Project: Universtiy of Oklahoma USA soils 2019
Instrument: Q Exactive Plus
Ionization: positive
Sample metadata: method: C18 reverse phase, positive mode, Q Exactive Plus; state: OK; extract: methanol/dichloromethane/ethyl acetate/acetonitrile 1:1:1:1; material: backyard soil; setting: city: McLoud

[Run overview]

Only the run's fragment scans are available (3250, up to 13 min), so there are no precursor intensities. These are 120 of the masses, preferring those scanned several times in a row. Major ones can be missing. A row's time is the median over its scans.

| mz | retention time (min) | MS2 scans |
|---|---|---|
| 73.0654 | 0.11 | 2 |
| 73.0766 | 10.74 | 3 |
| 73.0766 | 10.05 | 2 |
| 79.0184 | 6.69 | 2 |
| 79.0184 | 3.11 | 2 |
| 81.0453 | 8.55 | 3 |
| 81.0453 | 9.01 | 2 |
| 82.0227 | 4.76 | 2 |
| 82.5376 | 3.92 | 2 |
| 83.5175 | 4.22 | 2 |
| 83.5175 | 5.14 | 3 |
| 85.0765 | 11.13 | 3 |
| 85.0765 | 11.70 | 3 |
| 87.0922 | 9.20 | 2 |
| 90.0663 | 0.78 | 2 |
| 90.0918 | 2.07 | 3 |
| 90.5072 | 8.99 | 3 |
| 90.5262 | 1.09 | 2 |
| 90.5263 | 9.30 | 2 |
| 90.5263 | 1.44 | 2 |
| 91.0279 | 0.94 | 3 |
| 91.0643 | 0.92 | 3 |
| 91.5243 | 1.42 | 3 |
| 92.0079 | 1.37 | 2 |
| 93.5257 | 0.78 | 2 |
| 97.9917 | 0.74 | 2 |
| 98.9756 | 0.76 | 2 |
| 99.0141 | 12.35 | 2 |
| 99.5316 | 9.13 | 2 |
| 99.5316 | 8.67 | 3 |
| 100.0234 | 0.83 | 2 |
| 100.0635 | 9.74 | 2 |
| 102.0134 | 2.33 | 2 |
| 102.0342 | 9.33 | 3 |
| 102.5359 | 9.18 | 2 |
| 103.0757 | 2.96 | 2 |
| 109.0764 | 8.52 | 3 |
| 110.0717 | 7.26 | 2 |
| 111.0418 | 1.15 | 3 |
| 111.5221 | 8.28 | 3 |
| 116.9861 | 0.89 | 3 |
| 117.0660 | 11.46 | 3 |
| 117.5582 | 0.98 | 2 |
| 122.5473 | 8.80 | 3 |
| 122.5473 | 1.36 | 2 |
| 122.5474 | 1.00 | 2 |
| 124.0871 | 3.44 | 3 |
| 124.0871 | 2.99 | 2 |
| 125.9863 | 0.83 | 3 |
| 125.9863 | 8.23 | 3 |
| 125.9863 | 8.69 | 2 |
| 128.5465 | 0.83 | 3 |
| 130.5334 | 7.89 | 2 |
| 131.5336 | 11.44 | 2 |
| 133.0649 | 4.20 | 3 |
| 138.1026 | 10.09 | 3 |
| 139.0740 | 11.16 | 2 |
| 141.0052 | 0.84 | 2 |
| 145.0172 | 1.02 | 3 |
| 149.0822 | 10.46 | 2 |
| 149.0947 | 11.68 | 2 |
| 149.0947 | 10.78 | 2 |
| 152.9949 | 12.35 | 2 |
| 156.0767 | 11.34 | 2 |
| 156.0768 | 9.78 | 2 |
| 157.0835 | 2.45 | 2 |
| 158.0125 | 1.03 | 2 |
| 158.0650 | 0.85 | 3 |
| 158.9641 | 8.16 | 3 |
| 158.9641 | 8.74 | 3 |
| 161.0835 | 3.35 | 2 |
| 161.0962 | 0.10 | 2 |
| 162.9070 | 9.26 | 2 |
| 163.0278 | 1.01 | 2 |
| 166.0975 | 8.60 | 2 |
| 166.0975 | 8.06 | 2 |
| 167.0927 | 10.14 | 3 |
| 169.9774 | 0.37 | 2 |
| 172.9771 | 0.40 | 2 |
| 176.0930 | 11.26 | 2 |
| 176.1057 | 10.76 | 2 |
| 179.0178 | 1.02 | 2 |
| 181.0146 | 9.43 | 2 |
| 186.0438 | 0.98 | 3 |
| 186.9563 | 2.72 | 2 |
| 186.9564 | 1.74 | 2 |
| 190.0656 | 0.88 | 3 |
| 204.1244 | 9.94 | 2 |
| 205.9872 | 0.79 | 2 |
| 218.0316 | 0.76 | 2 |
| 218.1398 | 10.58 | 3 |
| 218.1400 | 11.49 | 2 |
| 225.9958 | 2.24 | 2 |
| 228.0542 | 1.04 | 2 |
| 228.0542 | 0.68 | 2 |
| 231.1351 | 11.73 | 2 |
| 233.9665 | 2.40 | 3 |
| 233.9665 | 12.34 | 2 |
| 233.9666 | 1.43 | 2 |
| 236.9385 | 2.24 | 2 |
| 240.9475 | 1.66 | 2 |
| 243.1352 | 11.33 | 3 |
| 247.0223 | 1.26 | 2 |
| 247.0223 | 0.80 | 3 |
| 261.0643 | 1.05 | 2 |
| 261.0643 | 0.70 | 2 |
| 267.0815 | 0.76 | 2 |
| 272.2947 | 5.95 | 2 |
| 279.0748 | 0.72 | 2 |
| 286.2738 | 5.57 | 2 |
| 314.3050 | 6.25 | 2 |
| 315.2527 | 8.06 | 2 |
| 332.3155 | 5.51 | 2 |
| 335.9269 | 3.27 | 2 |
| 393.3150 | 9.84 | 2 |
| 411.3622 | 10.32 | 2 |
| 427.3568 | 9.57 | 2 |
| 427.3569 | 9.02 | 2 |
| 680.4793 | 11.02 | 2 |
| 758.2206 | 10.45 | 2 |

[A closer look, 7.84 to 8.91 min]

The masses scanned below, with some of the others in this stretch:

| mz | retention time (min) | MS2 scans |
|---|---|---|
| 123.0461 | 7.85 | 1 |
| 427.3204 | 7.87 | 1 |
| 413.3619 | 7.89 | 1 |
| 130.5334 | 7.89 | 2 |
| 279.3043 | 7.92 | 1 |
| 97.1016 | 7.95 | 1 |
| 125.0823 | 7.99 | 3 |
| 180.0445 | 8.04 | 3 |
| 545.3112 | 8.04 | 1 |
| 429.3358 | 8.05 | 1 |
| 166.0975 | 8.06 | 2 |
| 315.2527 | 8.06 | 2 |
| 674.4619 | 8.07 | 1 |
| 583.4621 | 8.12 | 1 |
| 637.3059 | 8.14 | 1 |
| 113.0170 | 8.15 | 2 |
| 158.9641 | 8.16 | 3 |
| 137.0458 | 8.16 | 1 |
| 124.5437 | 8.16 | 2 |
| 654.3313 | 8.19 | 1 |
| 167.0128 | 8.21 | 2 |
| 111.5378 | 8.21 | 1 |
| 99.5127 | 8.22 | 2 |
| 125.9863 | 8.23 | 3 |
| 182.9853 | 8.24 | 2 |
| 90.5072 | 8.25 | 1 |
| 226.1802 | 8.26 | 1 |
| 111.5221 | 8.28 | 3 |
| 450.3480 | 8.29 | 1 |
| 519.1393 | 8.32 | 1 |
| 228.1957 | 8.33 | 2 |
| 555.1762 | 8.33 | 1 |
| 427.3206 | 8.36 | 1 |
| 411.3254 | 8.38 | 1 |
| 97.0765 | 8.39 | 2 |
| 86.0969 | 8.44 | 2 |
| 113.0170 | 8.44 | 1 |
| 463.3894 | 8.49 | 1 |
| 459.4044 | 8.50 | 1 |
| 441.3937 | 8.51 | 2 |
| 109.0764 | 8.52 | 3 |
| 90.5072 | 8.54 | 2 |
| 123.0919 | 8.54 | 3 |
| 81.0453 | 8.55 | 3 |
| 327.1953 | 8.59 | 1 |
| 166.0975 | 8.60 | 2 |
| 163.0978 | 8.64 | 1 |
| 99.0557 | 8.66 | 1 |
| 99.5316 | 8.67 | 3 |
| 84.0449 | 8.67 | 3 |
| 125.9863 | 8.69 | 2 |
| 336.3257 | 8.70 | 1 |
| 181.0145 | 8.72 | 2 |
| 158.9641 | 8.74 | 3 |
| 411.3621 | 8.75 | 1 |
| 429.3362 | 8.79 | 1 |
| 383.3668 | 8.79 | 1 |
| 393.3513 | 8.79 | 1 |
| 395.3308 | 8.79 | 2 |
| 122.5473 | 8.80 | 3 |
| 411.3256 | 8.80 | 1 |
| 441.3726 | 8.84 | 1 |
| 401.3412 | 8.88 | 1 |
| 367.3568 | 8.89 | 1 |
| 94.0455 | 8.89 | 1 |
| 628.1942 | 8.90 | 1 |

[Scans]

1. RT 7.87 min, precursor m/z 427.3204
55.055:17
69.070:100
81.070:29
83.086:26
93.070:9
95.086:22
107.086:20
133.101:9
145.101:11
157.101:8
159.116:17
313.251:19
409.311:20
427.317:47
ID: Composition C28H43O3+; not identified further. (p = 1.00).
Possible structures for C28H42O3 [M+H]+ (probability):
  11% 5,8-Epidioxyergosta-6,9(11),22-trien-3-ol, CC(C)C(C)C=CC(C)C1CCC2C34C=CC5(CC(O)CCC5(C)C3=CCC12C)OO4
  89% other
Annotated peaks:
  427.317 = C28H43O3+ precursor
  409.311 = C28H41O2+ (H2O lost)
  159.116 = C12H15+
  157.101 = C12H13+
  145.101 = C11H13+
  133.101 = C10H13+
  107.086 = C8H11+
  95.086 = C7H11+
  93.070 = C7H9+
  83.086 = C6H11+
  81.070 = C6H9+
  69.070 = C5H9+
  55.055 = C4H7+

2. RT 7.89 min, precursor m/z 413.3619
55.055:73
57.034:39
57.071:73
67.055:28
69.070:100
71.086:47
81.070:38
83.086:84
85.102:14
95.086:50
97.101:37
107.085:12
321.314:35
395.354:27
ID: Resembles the [M+H]+ spectrum of MG 18:0 (m/z 359.3156); the precursor differs by +C4H6. So [M+H]+ of C25H48O4. The link is tentative.
Annotated peaks:
  395.354 = C25H47O3+ (H2O lost)
  107.085 = C8H11+
  97.101 = C7H13+
  95.086 = C7H11+
  85.102 = C6H13+
  83.086 = C6H11+
  81.070 = C6H9+
  71.086 = C5H11+
  69.070 = C5H9+
  67.055 = C5H7+
  57.071 = C4H9+
  57.034 = C3H5O+
  55.055 = C4H7+

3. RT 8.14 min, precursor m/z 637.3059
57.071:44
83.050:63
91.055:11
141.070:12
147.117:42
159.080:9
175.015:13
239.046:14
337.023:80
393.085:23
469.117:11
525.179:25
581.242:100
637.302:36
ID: Tentative composition C33H51O8P2+. (p = 0.66).
Possible structures for C33H50O8P2 [M+H]+ (probability):
  49% CC(C)(C)c1ccc(OP2(=O)OCC3(CO2)COP(=O)(Oc2ccc(C(C)(C)C)cc2C(C)(C)C)OC3)c(C(C)(C)C)c1
  51% other
Annotated peaks:
  637.302 = C33H51O8P2+ precursor
  581.242 = C29H43O8P2+ (C4H8 lost)
  525.179 = C25H35O8P2+ (C8H16 lost)
  469.117 = C21H27O8P2+ (C12H24 lost)
  393.085 = C15H23O8P2+
  337.023 = C11H15O8P2+
  239.046 = C11H12O4P+
  175.015 = C6H8O4P+
  159.080 = C11H11O+
  147.117 = C11H15+
  141.070 = C11H9+
  91.055 = C7H7+
  83.050 = C5H7O+
  57.071 = C4H9+

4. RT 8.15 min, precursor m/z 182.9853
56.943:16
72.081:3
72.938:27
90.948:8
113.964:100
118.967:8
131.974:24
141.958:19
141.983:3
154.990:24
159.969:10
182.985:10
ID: Likely inorganic or metal-containing ion. (p = 0.80)

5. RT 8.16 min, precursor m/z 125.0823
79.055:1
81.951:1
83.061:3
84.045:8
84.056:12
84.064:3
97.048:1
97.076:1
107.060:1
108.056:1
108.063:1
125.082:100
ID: Small ions: 108.056 C5H6N3+, 97.076 C5H9N2+, 84.045 C4H6NO+, 83.061 C4H7N2+, 79.055 C6H7+. Possible markers: 84.045 (glutamate or glutamine fragment).

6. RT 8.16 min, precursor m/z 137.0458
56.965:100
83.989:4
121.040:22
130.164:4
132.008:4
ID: Tentative composition C5H5N4O+. Some main peaks are unassigned, so the spectrum may be mixed.

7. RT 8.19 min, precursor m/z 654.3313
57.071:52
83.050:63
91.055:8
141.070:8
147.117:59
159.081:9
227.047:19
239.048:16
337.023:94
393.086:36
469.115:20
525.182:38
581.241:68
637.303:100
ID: Tentative composition C33H54NO8P2+. (p = 0.79).
Annotated peaks:
  581.241 = C29H43O8P2+ (C4H11N lost)
  525.182 = C25H35O8P2+ (C8H19N lost)
  393.086 = C15H23O8P2+
  337.023 = C11H15O8P2+
  239.048 = C11H12O4P+
  227.047 = C10H12O4P+
  159.081 = C11H11O+
  147.117 = C11H15+
  141.070 = C11H9+
  91.055 = C7H7+
  83.050 = C5H7O+
  57.071 = C4H9+

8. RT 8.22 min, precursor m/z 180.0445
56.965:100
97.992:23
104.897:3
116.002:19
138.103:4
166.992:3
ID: Probably not a sample metabolite as such: calcium adduct ion, CaC6H10N3O+. (p = 0.90)

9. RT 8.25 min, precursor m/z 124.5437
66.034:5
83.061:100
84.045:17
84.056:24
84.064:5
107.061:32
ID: No annotation.

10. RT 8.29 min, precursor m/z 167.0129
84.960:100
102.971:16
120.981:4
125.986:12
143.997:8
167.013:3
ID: Likely inorganic or metal-containing ion. (p = 0.80)

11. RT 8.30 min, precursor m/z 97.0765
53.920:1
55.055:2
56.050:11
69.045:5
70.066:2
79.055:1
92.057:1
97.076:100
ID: Tentative composition C5H9N2+. (p = 0.88).
Annotated peaks:
  97.076 = C5H9N2+ precursor
  70.066 = C4H8N+ (HCN lost)
  69.045 = C3H5N2+ (C2H4 lost)
  56.050 = C3H6N+ (C2H3N lost)
  55.055 = C4H7+ (CH2N2 lost)

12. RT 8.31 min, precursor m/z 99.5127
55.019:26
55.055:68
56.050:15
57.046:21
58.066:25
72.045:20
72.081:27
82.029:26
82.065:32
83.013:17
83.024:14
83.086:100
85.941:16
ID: Unassigned.

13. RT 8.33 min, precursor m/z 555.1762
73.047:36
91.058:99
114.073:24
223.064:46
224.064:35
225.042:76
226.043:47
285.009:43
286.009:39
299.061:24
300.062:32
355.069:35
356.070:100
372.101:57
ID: Not annotated.

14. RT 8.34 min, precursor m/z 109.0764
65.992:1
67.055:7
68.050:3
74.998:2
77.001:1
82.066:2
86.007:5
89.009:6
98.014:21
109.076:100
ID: C6H9N2+; most likely C6H8N2 as [M+H]+. No structure assigned.

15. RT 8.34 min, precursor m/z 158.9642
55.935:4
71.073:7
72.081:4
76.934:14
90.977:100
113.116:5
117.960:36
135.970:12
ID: Likely salt cluster ion. (p = 0.80)

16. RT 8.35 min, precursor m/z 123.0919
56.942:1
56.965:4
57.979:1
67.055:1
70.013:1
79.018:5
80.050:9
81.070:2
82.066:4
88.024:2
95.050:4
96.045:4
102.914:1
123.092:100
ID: Composition C7H11N2+; not identified further. This scan alone may not settle the call.

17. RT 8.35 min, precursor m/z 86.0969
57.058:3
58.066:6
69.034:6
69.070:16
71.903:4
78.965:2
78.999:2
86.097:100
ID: C5H12N+; most likely C5H11N as [M+H]+. No structure assigned. (p = 0.87).
Possible structures for C5H11N [M+H]+ (probability):
  39% Piperidine, C1CCNCC1
  10% 3-methylbutan-1-imine, CC(C)CC=N
  4% 2-methylbutan-1-imine, CCC(C)C=N
  47% other
Annotated peaks:
  86.097 = C5H12N+ precursor
  69.070 = C5H9+ (NH3 lost)
  58.066 = C3H8N+ (C2H4 lost)

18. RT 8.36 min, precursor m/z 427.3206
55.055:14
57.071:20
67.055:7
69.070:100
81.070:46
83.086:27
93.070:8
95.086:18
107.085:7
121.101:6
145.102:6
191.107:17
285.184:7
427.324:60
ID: Composition C28H43O3+; not identified further. (p = 1.00).
Annotated peaks:
  427.324 = C28H43O3+ precursor
  191.107 = C12H15O2+
  145.102 = C11H13+
  121.101 = C9H13+
  107.085 = C8H11+
  95.086 = C7H11+
  93.070 = C7H9+
  83.086 = C6H11+
  81.070 = C6H9+
  69.070 = C5H9+
  67.055 = C5H7+
  57.071 = C4H9+
  55.055 = C4H7+

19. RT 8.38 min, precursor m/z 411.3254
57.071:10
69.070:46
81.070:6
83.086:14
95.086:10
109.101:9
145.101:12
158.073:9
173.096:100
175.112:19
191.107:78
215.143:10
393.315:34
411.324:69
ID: Composition C28H43O2+; not identified further. (p = 1.00). Likely class: Steroids and steroid derivatives.
Annotated peaks:
  411.324 = C28H43O2+ precursor
  393.315 = C28H41O+ (H2O lost)
  215.143 = C15H19O+ (C13H24O lost)
  191.107 = C12H15O2+
  175.112 = C12H15O+
  173.096 = C12H13O+
  145.101 = C11H13+
  109.101 = C8H13+
  95.086 = C7H11+
  83.086 = C6H11+
  81.070 = C6H9+
  69.070 = C5H9+
  57.071 = C4H9+

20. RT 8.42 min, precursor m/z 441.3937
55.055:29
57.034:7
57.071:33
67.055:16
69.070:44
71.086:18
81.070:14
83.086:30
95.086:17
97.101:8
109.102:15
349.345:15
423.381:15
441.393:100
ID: Tentatively the lipid MG 24:1 (C27H52O4, [M+H]+). (p = 0.59).
Annotated peaks:
  441.393 = C27H53O4+ precursor
  109.102 = C8H13+
  97.101 = C7H13+
  95.086 = C7H11+
  83.086 = C6H11+
  81.070 = C6H9+
  71.086 = C5H11+
  69.070 = C5H9+
  67.055 = C5H7+
  57.071 = C4H9+
  57.034 = C3H5O+
  55.055 = C4H7+

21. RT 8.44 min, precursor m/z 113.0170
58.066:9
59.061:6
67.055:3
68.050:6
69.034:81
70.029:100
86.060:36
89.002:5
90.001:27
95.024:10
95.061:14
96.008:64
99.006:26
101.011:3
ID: Unknown.

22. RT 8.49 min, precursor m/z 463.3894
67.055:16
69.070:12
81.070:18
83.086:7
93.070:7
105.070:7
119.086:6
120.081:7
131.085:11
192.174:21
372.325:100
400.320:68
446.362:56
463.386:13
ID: Composition C28H51N2O3+; not identified further. (p = 0.94).
Annotated peaks:
  463.386 = C28H51N2O3+ precursor
  446.362 = C28H48NO3+ (NH3 lost)
  400.320 = C26H42NO2+
  192.174 = C13H22N+
  131.085 = C10H11+
  120.081 = C8H10N+
  119.086 = C9H11+
  105.070 = C8H9+
  93.070 = C7H9+
  83.086 = C6H11+
  81.070 = C6H9+
  69.070 = C5H9+
  67.055 = C5H7+

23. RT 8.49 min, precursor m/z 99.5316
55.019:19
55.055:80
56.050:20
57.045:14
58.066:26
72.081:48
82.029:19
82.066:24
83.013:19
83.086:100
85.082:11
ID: Not annotated.

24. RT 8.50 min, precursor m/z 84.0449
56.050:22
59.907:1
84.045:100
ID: C4H6NO+; most likely C4H5NO as [M+H]+. No structure assigned. This scan alone may not settle the call. (p = 0.75).
Annotated peaks:
  84.045 = C4H6NO+ precursor
  56.050 = C3H6N+ (CO lost)

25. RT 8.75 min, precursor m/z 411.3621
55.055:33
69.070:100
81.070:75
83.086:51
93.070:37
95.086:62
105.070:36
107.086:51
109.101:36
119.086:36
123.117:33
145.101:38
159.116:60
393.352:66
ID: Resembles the [M+H]+ spectrum of ergocalciferol (C=C1CCC(O)CC1=CC=C1CCCC2(C)C1CCC2C(C)C=CC(C)C(C)C, m/z 397.3465); the precursor differs by +CH2. That gives C29H46O ([M+H]+). Likely change: one more CH2 (methylated form or homolog).
Annotated peaks:
  393.352 = C29H45+ (H2O lost)
  159.116 = C12H15+
  145.101 = C11H13+
  123.117 = C9H15+
  119.086 = C9H11+
  109.101 = C8H13+
  107.086 = C8H11+
  105.070 = C8H9+
  95.086 = C7H11+
  93.070 = C7H9+
  83.086 = C6H11+
  81.070 = C6H9+
  69.070 = C5H9+
  55.055 = C4H7+

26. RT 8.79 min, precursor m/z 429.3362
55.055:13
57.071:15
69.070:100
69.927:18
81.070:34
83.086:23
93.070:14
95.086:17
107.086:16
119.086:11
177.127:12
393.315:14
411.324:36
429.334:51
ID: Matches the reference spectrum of Ergosterol peroxide. Formula C28H44O3, ion [M+H]+, structure O1OC23C=CC14CC(O)CCC4(C)C2CCC1(C)C(C(C)C=CC(C)C(C)C)CCC13. Belongs to Steroids and steroid derivatives.
Annotated peaks:
  429.334 = C28H45O3+ precursor
  393.315 = C28H41O+ (2 H2O lost)
  119.086 = C9H11+
  107.086 = C8H11+
  95.086 = C7H11+
  93.070 = C7H9+
  83.086 = C6H11+
  81.070 = C6H9+
  69.070 = C5H9+
  57.071 = C4H9+
  55.055 = C4H7+

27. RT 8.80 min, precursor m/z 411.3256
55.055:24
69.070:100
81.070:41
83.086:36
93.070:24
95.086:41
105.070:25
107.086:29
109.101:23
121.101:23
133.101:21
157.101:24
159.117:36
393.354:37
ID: Appears at about the same time as scan 26, and the two masses fit one molecule, C28H44O3, as [M+H]+ there and [M+H-H2O]+ here. That would make the ion C28H43O2+.
Possible structures for C28H44O3 [M+H-H2O]+ (probability):
  22% Ergosterol peroxide, CC(C)C(C)C=CC(C)C1CCC2C1(C)CCC1C23C=CC2(CC(O)CCC12C)OO3
  78% other
Annotated peaks:
  159.117 = C12H15+
  157.101 = C12H13+
  133.101 = C10H13+
  121.101 = C9H13+
  109.101 = C8H13+
  107.086 = C8H11+
  105.070 = C8H9+
  95.086 = C7H11+
  93.070 = C7H9+
  83.086 = C6H11+
  81.070 = C6H9+
  69.070 = C5H9+
  55.055 = C4H7+

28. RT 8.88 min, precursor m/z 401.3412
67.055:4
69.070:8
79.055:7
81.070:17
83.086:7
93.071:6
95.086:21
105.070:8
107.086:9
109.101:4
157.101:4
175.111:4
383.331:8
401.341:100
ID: Formula C27H44O2, ion [M+H]+. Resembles 7-Oxocholesterol (CC(C)CCCC(C)C1CCC2C3C(=O)C=C4CC(O)CCC4(C)C3CCC12C) but not peak for peak; possibly an isomer.
Annotated peaks:
  401.341 = C27H45O2+ precursor
  383.331 = C27H43O+ (H2O lost)
  175.111 = C12H15O+
  157.101 = C12H13+
  109.101 = C8H13+
  107.086 = C8H11+
  105.070 = C8H9+
  95.086 = C7H11+
  93.071 = C7H9+
  83.086 = C6H11+
  81.070 = C6H9+
  79.055 = C6H7+
  69.070 = C5H9+
  67.055 = C5H7+

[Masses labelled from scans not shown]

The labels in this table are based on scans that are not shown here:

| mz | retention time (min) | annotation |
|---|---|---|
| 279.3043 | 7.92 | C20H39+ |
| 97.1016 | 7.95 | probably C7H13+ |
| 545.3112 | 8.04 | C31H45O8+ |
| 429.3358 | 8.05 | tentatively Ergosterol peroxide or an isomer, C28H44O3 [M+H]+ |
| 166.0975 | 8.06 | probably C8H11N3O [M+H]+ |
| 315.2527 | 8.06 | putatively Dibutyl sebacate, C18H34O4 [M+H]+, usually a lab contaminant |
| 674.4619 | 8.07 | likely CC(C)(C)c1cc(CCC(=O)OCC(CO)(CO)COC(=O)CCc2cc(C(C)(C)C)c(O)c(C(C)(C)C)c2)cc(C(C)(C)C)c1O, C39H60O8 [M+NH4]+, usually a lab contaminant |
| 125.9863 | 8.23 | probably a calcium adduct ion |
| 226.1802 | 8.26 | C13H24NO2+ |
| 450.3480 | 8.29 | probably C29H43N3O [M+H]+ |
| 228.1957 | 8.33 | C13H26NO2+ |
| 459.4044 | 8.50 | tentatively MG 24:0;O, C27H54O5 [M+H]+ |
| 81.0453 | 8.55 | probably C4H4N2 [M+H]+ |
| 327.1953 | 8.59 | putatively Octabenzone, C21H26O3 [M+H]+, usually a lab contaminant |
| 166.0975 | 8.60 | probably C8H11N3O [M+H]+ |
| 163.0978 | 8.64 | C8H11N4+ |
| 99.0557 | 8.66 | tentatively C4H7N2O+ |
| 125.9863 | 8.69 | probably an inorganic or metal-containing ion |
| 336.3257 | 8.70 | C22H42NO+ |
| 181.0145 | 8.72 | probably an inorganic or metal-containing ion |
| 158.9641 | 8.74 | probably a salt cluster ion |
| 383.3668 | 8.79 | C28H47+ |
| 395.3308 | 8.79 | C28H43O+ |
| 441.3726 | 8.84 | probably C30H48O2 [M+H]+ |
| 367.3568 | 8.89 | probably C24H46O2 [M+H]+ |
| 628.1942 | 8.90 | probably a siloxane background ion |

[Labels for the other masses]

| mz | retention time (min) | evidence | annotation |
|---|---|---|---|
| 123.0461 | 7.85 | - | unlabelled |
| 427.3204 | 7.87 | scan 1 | C28H43O3+ |
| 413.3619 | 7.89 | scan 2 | probably C25H48O4 [M+H]+ |
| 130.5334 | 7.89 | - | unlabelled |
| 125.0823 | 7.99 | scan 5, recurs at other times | unlabelled (perhaps background, or a peak's tail) |
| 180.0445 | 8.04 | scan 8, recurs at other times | probably a calcium adduct ion (perhaps background, or a peak's tail) |
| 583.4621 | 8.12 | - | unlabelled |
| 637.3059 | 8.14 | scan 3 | tentatively C33H51O8P2+ |
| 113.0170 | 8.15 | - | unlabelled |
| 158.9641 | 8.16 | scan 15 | probably a salt cluster ion |
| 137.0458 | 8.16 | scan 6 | tentatively C5H5N4O+ (the spectrum may be mixed) |
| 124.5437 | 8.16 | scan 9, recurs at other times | unlabelled (perhaps background, or a peak's tail) |
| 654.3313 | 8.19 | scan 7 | tentatively C33H54NO8P2+ |
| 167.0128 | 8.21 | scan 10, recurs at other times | probably an inorganic or metal-containing ion (perhaps background, or a peak's tail) |
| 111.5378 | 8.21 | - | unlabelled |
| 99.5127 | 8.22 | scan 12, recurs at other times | unlabelled (perhaps background, or a peak's tail) |
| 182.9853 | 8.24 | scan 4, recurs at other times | probably an inorganic or metal-containing ion (perhaps background, or a peak's tail) |
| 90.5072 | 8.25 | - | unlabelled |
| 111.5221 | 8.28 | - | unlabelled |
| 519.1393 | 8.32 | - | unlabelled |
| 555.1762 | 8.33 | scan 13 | unlabelled |
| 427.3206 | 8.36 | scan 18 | C28H43O3+ |
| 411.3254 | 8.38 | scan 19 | C28H43O2+ |
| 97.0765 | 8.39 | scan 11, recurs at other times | tentatively C5H9N2+ (perhaps background, or a peak's tail) |
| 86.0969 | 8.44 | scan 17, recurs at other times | probably C5H11N [M+H]+ (perhaps background, or a peak's tail) |
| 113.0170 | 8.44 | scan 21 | unlabelled |
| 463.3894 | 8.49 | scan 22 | C28H51N2O3+ |
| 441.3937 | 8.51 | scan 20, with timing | tentatively MG 24:1, C27H52O4 [M+H]+, though it may just be [M+H-H2O]+ of the molecule that gives 459.4044 (tentatively MG 24:0;O) |
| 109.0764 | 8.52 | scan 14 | probably C6H8N2 [M+H]+ |
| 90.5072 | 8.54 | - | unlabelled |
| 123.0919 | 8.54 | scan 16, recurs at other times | probably C7H11N2+ (perhaps background, or a peak's tail) |
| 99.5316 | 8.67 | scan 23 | unlabelled |
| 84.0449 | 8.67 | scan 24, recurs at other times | probably C4H5NO [M+H]+ (perhaps background, or a peak's tail) |
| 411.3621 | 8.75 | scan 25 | probably C29H46O [M+H]+ |
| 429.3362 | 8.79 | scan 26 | putatively Ergosterol peroxide, C28H44O3 [M+H]+ |
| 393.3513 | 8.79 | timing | probably [M+H-H2O]+ of the molecule that gives 411.3621 (C29H46O) |
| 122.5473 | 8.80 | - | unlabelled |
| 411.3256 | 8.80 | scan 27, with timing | probably [M+H-H2O]+ of the molecule that gives 429.3362 (putatively Ergosterol peroxide) |
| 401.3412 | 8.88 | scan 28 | tentatively 7-Oxocholesterol or an isomer, C27H44O2 [M+H]+ |
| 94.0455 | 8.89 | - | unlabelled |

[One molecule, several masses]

- At 8.75 min, 2 masses probably come from one molecule, C29H46O: 411.3621 [M+H]+ and 393.3513 [M+H-H2O]+.
- At 8.79 min, 2 masses probably come from one molecule, putatively Ergosterol peroxide (C28H44O3): 429.3362 [M+H]+ and 411.3256 [M+H-H2O]+.